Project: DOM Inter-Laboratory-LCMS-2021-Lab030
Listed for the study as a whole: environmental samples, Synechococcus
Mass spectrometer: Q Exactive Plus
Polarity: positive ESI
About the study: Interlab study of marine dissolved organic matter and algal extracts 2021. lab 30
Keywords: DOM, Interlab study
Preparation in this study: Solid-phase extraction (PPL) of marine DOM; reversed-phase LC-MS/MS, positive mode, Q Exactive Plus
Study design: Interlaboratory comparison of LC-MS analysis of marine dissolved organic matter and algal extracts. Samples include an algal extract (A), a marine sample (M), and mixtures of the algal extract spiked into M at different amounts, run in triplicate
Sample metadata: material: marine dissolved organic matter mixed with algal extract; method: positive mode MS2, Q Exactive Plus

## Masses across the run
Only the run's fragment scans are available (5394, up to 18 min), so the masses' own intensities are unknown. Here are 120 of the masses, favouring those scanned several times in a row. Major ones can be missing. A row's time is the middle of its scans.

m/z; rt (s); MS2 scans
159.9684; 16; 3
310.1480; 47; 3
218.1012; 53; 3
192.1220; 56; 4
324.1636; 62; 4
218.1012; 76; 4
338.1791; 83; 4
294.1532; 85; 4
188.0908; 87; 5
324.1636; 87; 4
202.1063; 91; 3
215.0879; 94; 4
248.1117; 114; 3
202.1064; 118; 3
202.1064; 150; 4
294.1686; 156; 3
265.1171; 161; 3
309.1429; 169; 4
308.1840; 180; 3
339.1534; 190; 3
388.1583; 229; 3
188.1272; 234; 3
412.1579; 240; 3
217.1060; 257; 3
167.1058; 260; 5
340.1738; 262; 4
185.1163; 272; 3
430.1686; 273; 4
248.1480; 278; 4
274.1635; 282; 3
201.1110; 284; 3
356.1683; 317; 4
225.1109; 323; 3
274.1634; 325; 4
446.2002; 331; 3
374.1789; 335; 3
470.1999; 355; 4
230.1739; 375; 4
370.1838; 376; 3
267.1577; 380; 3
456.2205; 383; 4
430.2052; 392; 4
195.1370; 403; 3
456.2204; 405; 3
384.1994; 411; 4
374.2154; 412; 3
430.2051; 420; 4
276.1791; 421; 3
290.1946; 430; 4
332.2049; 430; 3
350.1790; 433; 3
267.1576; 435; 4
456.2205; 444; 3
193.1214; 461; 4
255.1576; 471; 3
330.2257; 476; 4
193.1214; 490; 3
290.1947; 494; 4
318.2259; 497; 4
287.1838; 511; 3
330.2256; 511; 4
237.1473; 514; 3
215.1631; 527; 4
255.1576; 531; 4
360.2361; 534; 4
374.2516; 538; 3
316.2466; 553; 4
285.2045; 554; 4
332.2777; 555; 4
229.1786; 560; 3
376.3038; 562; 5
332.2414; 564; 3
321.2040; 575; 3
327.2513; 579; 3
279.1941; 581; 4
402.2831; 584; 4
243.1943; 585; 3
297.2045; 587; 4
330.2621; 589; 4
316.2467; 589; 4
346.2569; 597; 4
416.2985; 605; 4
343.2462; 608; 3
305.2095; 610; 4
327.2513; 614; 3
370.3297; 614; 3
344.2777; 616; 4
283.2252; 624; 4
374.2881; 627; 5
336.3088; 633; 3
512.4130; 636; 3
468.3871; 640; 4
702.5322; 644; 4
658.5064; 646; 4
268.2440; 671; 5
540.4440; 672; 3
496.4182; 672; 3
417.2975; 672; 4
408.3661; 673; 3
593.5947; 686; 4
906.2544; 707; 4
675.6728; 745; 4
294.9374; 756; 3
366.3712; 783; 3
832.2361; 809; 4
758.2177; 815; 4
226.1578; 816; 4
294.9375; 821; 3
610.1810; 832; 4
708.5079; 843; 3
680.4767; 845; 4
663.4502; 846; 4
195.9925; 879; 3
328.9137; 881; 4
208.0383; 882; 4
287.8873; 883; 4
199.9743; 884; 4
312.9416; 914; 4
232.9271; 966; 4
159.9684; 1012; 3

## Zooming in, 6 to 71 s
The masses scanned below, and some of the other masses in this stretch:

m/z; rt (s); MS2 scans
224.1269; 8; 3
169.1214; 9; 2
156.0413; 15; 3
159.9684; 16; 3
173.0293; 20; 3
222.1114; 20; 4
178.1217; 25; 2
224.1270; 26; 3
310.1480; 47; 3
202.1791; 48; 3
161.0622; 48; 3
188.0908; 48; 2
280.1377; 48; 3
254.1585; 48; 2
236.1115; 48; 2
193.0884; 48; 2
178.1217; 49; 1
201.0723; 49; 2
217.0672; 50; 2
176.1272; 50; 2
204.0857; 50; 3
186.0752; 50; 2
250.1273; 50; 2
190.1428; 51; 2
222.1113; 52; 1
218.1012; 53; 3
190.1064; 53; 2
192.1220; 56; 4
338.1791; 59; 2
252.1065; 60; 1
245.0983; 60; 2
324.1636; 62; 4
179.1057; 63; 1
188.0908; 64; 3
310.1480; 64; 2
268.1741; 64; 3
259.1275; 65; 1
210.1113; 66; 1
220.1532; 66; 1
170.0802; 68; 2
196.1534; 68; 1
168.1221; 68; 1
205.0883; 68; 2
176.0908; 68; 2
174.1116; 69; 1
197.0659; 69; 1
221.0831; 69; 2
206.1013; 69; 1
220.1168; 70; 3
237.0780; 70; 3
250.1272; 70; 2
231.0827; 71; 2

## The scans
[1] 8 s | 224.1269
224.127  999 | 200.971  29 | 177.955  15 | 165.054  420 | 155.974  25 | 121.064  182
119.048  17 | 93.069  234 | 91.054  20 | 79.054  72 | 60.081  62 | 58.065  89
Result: The ion is C12H18NO3+.
Peak assignments: m/z 58.065 C3H8N+ | m/z 60.081 C3H10N+ | m/z 79.054 C6H7+ | m/z 91.054 C7H7+ | m/z 93.069 C7H9+ | m/z 119.048 C8H7O+ | m/z 121.064 C8H9O+ | m/z 165.054 C9H9O3+ (loss of C3H9N) | m/z 224.127 precursor

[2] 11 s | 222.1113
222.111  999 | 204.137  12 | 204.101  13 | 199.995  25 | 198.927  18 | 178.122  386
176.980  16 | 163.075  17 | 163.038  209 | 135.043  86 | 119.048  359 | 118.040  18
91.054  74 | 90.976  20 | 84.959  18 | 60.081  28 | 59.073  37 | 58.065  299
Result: The ion is C12H16NO3+.
Peak assignments: m/z 58.065 C3H8N+ | m/z 60.081 C3H10N+ | m/z 91.054 C7H7+ | m/z 119.048 C8H7O+ | m/z 135.043 C8H7O2+ (loss of C4H9NO) | m/z 163.038 C9H7O3+ (loss of C3H9N) | m/z 163.075 C10H11O2+ (loss of C2H5NO) | m/z 178.122 C11H16NO+ (loss of CO2) | m/z 222.111 precursor
Candidates for C12H16NO3 [M]+, with the chance of each: C[N+](C)(C)CC(=O)c1ccc(C(=O)O)cc1 (in silico) (0.09) | C[N+](C)(C)C(C(=O)O)C(=O)c1ccccc1 (in silico) (0.07) | not listed (0.84)

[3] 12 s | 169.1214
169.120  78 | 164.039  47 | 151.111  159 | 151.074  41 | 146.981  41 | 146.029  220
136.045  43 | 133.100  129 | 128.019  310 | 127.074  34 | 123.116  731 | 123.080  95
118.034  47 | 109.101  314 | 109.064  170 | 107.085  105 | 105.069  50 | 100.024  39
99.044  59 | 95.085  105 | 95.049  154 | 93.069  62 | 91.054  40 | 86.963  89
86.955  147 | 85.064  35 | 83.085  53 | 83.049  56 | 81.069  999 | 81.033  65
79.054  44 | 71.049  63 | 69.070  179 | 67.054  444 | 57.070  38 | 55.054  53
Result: The ion is C10H17O2+.
Peak assignments: m/z 55.054 C4H7+ | m/z 67.054 C5H7+ | m/z 69.070 C5H9+ | m/z 71.049 C4H7O+ (loss of C6H10O) | m/z 79.054 C6H7+ (loss of C4H10O2) | m/z 81.033 C5H5O+ (loss of C5H12O) | m/z 81.069 C6H9+ (loss of C4H8O2) | m/z 83.049 C5H7O+ (loss of C5H10O) | m/z 83.085 C6H11+ (loss of C4H6O2) | m/z 93.069 C7H9+ (loss of C3H8O2) | m/z 95.049 C6H7O+ (loss of C4H10O) | m/z 95.085 C7H11+ (loss of C3H6O2) | m/z 99.044 C5H7O2+ (loss of C5H10) | m/z 105.069 C8H9+ | m/z 107.085 C8H11+ (loss of C2H6O2) | m/z 109.064 C7H9O+ (loss of C3H8O) | m/z 109.101 C8H13+ (loss of C2H4O2) | m/z 123.080 C8H11O+ (loss of C2H6O) | m/z 123.116 C9H15+ (loss of CH2O2) | m/z 133.100 C10H13+ (loss of 2 H2O) | m/z 151.111 C10H15O+ (loss of H2O) | m/z 169.120 precursor

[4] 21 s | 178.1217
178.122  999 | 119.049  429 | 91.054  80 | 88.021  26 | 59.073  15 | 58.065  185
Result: The ion is C11H16NO+. Class: Benzene and substituted derivatives.
Peak assignments: m/z 58.065 C3H8N+ | m/z 91.054 C7H7+ (loss of C4H9NO) | m/z 119.049 C8H7O+ (loss of C3H9N) | m/z 178.122 precursor

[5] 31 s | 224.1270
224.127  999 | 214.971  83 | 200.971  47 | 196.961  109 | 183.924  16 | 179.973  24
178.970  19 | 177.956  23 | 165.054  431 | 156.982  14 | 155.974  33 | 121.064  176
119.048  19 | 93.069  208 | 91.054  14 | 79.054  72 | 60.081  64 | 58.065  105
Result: The ion is C12H18NO3+.
Peak assignments: m/z 58.065 C3H8N+ | m/z 60.081 C3H10N+ | m/z 79.054 C6H7+ | m/z 93.069 C7H9+ | m/z 119.048 C8H7O+ | m/z 121.064 C8H9O+ | m/z 165.054 C9H9O3+ (loss of C3H9N) | m/z 224.127 precursor

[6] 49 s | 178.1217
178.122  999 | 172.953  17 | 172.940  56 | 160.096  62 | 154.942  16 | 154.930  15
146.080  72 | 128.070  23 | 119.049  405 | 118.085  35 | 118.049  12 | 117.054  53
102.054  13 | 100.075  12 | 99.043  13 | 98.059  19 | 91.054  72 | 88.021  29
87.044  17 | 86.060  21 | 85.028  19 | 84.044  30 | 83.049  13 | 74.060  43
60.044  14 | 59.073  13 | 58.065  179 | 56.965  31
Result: C11H16NO+; most likely C11H15NO as [M+H]+. No structure assigned.
Peak assignments: m/z 58.065 C3H8N+ | m/z 74.060 C3H8NO+ | m/z 84.044 C4H6NO+ (loss of C7H10) | m/z 86.060 C4H8NO+ (loss of C7H8) | m/z 91.054 C7H7+ (loss of C4H9NO) | m/z 98.059 C5H8NO+ (loss of C6H8) | m/z 119.049 C8H7O+ (loss of C3H9N) | m/z 178.122 precursor

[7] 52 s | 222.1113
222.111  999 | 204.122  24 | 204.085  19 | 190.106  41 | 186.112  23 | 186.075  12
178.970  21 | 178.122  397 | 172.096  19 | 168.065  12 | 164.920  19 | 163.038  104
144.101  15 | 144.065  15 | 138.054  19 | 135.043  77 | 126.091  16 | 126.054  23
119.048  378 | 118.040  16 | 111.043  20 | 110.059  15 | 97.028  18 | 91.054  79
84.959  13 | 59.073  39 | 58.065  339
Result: The ion is C12H16NO3+.
Peak assignments: m/z 58.065 C3H8N+ | m/z 91.054 C7H7+ | m/z 97.028 C5H5O2+ | m/z 111.043 C6H7O2+ | m/z 119.048 C8H7O+ | m/z 126.054 C6H8NO2+ (loss of C6H8O) | m/z 126.091 C7H12NO+ (loss of C5H4O2) | m/z 135.043 C8H7O2+ (loss of C4H9NO) | m/z 138.054 C7H8NO2+ (loss of C5H8O) | m/z 163.038 C9H7O3+ (loss of C3H9N) | m/z 172.096 C8H14NO3+ (loss of C4H2) | m/z 178.122 C11H16NO+ (loss of CO2) | m/z 222.111 precursor
Candidates for C12H16NO3 [M]+, with the chance of each: C[N+](C)(C)CC(=O)c1ccc(C(=O)O)cc1 (in silico) (0.09) | C[N+](C)(C)C(C(=O)O)C(=O)c1ccccc1 (in silico) (0.07) | not listed (0.84)

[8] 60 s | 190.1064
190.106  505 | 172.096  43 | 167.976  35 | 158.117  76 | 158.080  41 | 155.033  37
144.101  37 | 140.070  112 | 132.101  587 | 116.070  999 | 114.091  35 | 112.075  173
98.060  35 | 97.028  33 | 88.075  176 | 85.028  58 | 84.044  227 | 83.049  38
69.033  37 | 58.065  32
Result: The ion is C8H16NO4+.
Peak assignments: m/z 84.044 C4H6NO+ | m/z 85.028 C4H5O2+ | m/z 88.075 C4H10NO+ | m/z 112.075 C6H10NO+ (loss of C2H6O3) | m/z 116.070 C5H10NO2+ (loss of C3H6O2) | m/z 132.101 C6H14NO2+ (loss of C2H2O2) | m/z 140.070 C7H10NO2+ | m/z 158.080 C7H12NO3+ (loss of CH4O) | m/z 172.096 C8H14NO3+ (loss of H2O) | m/z 190.106 precursor

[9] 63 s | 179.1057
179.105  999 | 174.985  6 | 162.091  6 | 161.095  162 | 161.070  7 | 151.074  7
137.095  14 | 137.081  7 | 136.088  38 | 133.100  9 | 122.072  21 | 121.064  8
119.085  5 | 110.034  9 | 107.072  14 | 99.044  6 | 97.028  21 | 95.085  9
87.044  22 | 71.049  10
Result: C11H15O2+; most likely C11H14O2 as [M+H]+. No structure assigned.
Peak assignments: m/z 71.049 C4H7O+ | m/z 87.044 C4H7O2+ (loss of C7H8) | m/z 95.085 C7H11+ (loss of C4H4O2) | m/z 97.028 C5H5O2+ (loss of C6H10) | m/z 121.064 C8H9O+ (loss of C3H6O) | m/z 122.072 C8H10O+• | m/z 133.100 C10H13+ (loss of CH2O2) | m/z 136.088 C9H12O+• | m/z 137.095 C9H13O+ (loss of C2H2O) | m/z 151.074 C9H11O2+ (loss of C2H4) | m/z 161.095 C11H13O+ (loss of H2O) | m/z 179.105 precursor

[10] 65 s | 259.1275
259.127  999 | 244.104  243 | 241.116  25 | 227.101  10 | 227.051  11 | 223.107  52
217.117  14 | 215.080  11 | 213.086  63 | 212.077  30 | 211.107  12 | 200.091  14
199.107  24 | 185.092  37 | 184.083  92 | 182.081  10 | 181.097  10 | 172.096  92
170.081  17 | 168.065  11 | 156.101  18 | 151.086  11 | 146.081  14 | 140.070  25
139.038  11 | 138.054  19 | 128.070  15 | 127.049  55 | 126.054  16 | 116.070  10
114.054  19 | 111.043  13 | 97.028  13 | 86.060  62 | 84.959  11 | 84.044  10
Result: C11H19N2O5+; most likely C11H18N2O5 as [M+H]+. No structure assigned. Class: Carboxylic acids and derivatives.
Peak assignments: m/z 84.044 C4H6NO+ | m/z 86.060 C4H8NO+ | m/z 97.028 C5H5O2+ | m/z 111.043 C6H7O2+ | m/z 114.054 C5H8NO2+ | m/z 116.070 C5H10NO2+ | m/z 126.054 C6H8NO2+ | m/z 127.049 C5H7N2O2+ | m/z 128.070 C6H10NO2+ | m/z 138.054 C7H8NO2+ | m/z 139.038 C7H7O3+ | m/z 140.070 C7H10NO2+ | m/z 146.081 C6H12NO3+ | m/z 151.086 C8H11N2O+ | m/z 156.101 C8H14NO2+ | m/z 168.065 C8H10NO3+ (loss of C3H9NO2) | m/z 170.081 C8H12NO3+ (loss of C3H7NO2) | m/z 172.096 C8H14NO3+ (loss of C3H5NO2) | m/z 181.097 C9H13N2O2+ (loss of C2H6O3) | m/z 182.081 C9H12NO3+ (loss of C2H7NO2) | m/z 184.083 C8H12N2O3+• | m/z 185.092 C8H13N2O3+ (loss of C3H6O2) | m/z 199.107 C9H15N2O3+ (loss of C2H4O2) | m/z 200.091 C9H14NO4+ (loss of C2H5NO) | m/z 211.107 C10H15N2O3+ (loss of CH4O2) | m/z 212.077 C9H12N2O4+• | m/z 213.086 C9H13N2O4+ (loss of C2H6O) | m/z 217.117 C9H17N2O4+ (loss of C2H2O) | m/z 223.107 C11H15N2O3+ (loss of 2 H2O) | m/z 227.101 C10H15N2O4+ (loss of CH4O) | m/z 241.116 C11H17N2O4+ (loss of H2O) | m/z 244.104 C10H16N2O5+• | m/z 259.127 precursor

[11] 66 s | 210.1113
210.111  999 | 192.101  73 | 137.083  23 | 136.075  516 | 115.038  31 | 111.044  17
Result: The ion is C11H16NO3+.
Peak assignments: m/z 115.038 C5H7O3+ (loss of C6H9N) | m/z 136.075 C8H10NO+ (loss of C3H6O2) | m/z 192.101 C11H14NO2+ (loss of H2O) | m/z 210.111 precursor

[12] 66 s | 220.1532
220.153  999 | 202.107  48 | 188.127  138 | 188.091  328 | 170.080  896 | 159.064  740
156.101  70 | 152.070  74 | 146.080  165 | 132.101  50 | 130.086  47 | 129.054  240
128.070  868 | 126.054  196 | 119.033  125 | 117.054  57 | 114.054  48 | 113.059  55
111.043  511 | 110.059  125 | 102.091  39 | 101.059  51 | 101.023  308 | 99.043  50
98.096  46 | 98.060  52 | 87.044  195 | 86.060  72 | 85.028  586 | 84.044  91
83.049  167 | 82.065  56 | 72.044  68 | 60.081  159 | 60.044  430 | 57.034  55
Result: C10H22NO4+; most likely C10H21NO4 as [M+H]+. No structure assigned.

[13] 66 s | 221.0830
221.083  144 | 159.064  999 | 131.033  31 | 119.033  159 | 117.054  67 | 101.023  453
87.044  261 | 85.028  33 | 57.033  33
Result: C9H17O4S+; most likely C9H17O4S as [M]+. No structure assigned.
Peak assignments: m/z 87.044 C4H7O2+ | m/z 101.023 C4H5O3+ | m/z 117.054 C5H9O3+ | m/z 119.033 C4H7O4+ | m/z 159.064 C7H11O4+ (loss of C2H6S) | m/z 221.083 precursor
Candidates for C9H17O4S [M]+, with the chance of each: COC(=O)CC(=O)OCCC[S+](C)C (in silico) (0.12) | not listed (0.88)

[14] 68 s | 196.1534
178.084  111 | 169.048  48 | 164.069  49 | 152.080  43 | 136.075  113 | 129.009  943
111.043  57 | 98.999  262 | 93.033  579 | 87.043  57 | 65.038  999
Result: Ion formula probably C8H22NO4+. The call may need more than this one scan.

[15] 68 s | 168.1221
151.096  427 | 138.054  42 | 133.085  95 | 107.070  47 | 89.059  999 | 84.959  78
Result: Likely Triethylene glycol, OCCOCCOCCO (C6H14O4, [M+NH4]+).
Peak assignments: m/z 89.059 C4H9O2+ from *CCOCCO | m/z 107.070 C4H11O3+ from *OCCOCCO | m/z 133.085 C6H13O3+ (loss of H2O + NH3) | m/z 151.096 C6H15O4+ (loss of NH3)
Candidates for C6H14O4 [M+NH4]+, with the chance of each: Triethylene glycol, OCCOCCOCCO (0.79) | not listed (0.21)

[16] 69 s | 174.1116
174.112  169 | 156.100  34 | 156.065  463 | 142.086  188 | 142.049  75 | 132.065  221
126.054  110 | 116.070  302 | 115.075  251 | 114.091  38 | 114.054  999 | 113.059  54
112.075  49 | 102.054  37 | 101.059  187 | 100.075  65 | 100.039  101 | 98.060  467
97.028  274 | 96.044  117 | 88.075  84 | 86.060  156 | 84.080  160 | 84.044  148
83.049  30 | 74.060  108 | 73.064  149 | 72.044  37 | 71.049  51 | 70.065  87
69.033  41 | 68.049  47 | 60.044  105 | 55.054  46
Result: The ion is C8H16NO3+.
Peak assignments: m/z 55.054 C4H7+ | m/z 60.044 C2H6NO+ | m/z 68.049 C4H6N+ | m/z 69.033 C4H5O+ | m/z 70.065 C4H8N+ | m/z 71.049 C4H7O+ | m/z 73.064 C4H9O+ | m/z 74.060 C3H8NO+ | m/z 84.044 C4H6NO+ (loss of C4H10O2) | m/z 84.080 C5H10N+ (loss of C3H6O3) | m/z 86.060 C4H8NO+ (loss of C4H8O2) | m/z 88.075 C4H10NO+ (loss of C4H6O2) | m/z 96.044 C5H6NO+ | m/z 97.028 C5H5O2+ | m/z 98.060 C5H8NO+ (loss of C3H8O2) | m/z 100.039 C4H6NO2+ (loss of C4H10O) | m/z 100.075 C5H10NO+ (loss of C3H6O2) | m/z 101.059 C5H9O2+ (loss of C3H7NO) | m/z 112.075 C6H10NO+ (loss of C2H6O2) | m/z 113.059 C6H9O2+ (loss of C2H7NO) | m/z 114.054 C5H8NO2+ (loss of C3H8O) | m/z 115.075 C6H11O2+ (loss of C2H5NO) | m/z 116.070 C5H10NO2+ (loss of C3H6O) | m/z 126.054 C6H8NO2+ | m/z 132.065 C5H10NO3+ (loss of C3H6) | m/z 142.086 C7H12NO2+ (loss of CH4O) | m/z 174.112 precursor

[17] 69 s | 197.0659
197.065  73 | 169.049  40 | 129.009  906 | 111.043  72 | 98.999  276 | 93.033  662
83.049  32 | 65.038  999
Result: Formula: undetermined. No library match.

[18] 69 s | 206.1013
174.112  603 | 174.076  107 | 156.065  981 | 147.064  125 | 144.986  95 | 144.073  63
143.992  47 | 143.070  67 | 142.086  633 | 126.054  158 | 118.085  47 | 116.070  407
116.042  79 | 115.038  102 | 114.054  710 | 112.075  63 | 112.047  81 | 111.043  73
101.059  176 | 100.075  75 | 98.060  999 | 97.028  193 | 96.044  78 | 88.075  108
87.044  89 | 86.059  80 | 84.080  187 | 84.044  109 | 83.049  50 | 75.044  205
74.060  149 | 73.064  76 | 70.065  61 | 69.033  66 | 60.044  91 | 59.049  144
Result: The ion is C8H16NO5+.
Peak assignments: m/z 59.049 C3H7O+ | m/z 60.044 C2H6NO+ | m/z 69.033 C4H5O+ | m/z 70.065 C4H8N+ | m/z 73.064 C4H9O+ | m/z 74.060 C3H8NO+ | m/z 75.044 C3H7O2+ | m/z 83.049 C5H7O+ | m/z 84.044 C4H6NO+ | m/z 84.080 C5H10N+ | m/z 86.059 C4H8NO+ | m/z 87.044 C4H7O2+ | m/z 88.075 C4H10NO+ | m/z 96.044 C5H6NO+ | m/z 97.028 C5H5O2+ | m/z 98.060 C5H8NO+ | m/z 100.075 C5H10NO+ | m/z 101.059 C5H9O2+ | m/z 111.043 C6H7O2+ | m/z 112.075 C6H10NO+ (loss of C2H6O4) | m/z 114.054 C5H8NO2+ (loss of C3H8O3) | m/z 115.038 C5H7O3+ (loss of C3H9NO2) | m/z 116.070 C5H10NO2+ (loss of C3H6O3) | m/z 118.085 C5H12NO2+ (loss of C3H4O3) | m/z 126.054 C6H8NO2+ | m/z 142.086 C7H12NO2+ (loss of CH2O2 + H2O) | m/z 143.070 C7H11O3+ (loss of CH5NO2) | m/z 147.064 C6H11O4+ (loss of C2H5NO) | m/z 156.065 C7H10NO3+ | m/z 174.076 C7H12NO4+ (loss of CH4O)

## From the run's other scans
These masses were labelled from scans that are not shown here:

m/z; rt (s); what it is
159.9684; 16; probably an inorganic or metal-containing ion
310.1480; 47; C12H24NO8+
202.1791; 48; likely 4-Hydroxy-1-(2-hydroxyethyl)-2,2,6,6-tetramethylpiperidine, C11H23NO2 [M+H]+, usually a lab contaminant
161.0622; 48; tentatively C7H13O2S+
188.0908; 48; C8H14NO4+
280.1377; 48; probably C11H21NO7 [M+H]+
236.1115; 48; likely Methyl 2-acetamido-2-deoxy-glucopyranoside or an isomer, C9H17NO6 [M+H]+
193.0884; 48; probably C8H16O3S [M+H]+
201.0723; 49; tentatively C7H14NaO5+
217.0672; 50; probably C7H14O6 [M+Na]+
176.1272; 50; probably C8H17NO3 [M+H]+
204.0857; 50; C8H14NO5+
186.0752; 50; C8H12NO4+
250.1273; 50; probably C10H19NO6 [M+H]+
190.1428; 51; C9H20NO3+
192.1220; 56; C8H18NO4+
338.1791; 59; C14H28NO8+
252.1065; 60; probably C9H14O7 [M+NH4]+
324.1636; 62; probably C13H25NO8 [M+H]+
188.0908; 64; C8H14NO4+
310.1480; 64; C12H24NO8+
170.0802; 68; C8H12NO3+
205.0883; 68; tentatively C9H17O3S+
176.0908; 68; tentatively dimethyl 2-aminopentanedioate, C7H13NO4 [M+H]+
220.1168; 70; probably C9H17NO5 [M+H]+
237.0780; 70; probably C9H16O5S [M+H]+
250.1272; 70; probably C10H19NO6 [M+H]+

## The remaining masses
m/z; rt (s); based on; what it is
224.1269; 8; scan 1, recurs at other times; C12H18NO3+ (perhaps background, or a peak's tail)
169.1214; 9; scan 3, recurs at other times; C10H17O2+ (perhaps background, or a peak's tail)
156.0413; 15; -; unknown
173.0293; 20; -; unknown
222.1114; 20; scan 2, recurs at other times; C12H16NO3+ (perhaps background, or a peak's tail)
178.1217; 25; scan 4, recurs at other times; C11H16NO+ (perhaps background, or a peak's tail)
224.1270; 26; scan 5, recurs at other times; C12H18NO3+ (perhaps background, or a peak's tail)
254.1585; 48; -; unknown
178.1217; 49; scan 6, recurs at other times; probably C11H15NO [M+H]+ (perhaps background, or a peak's tail)
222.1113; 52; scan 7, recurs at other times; C12H16NO3+ (perhaps background, or a peak's tail)
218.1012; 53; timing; probably [M+H-H2O]+ of the molecule that gives 236.1115 (likely Methyl 2-acetamido-2-deoxy-glucopyranoside or an isomer)
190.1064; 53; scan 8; C8H16NO4+
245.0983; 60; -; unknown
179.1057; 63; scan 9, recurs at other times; probably C11H14O2 [M+H]+ (perhaps background, or a peak's tail)
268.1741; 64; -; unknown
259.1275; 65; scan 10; probably C11H18N2O5 [M+H]+
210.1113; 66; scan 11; C11H16NO3+
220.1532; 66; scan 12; probably C10H21NO4 [M+H]+
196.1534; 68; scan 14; tentatively C8H22NO4+
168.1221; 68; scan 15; likely Triethylene glycol, C6H14O4 [M+NH4]+, usually a lab contaminant
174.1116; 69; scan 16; C8H16NO3+
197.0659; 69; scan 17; unknown
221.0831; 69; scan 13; probably C9H17O4S [M]+
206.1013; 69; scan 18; C8H16NO5+
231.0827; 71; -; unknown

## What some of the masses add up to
- At 48 s, 2 masses probably come from one molecule, likely Methyl 2-acetamido-2-deoxy-glucopyranoside or an isomer (C9H17NO6): 236.1115 [M+H]+ and 218.1012 [M+H-H2O]+.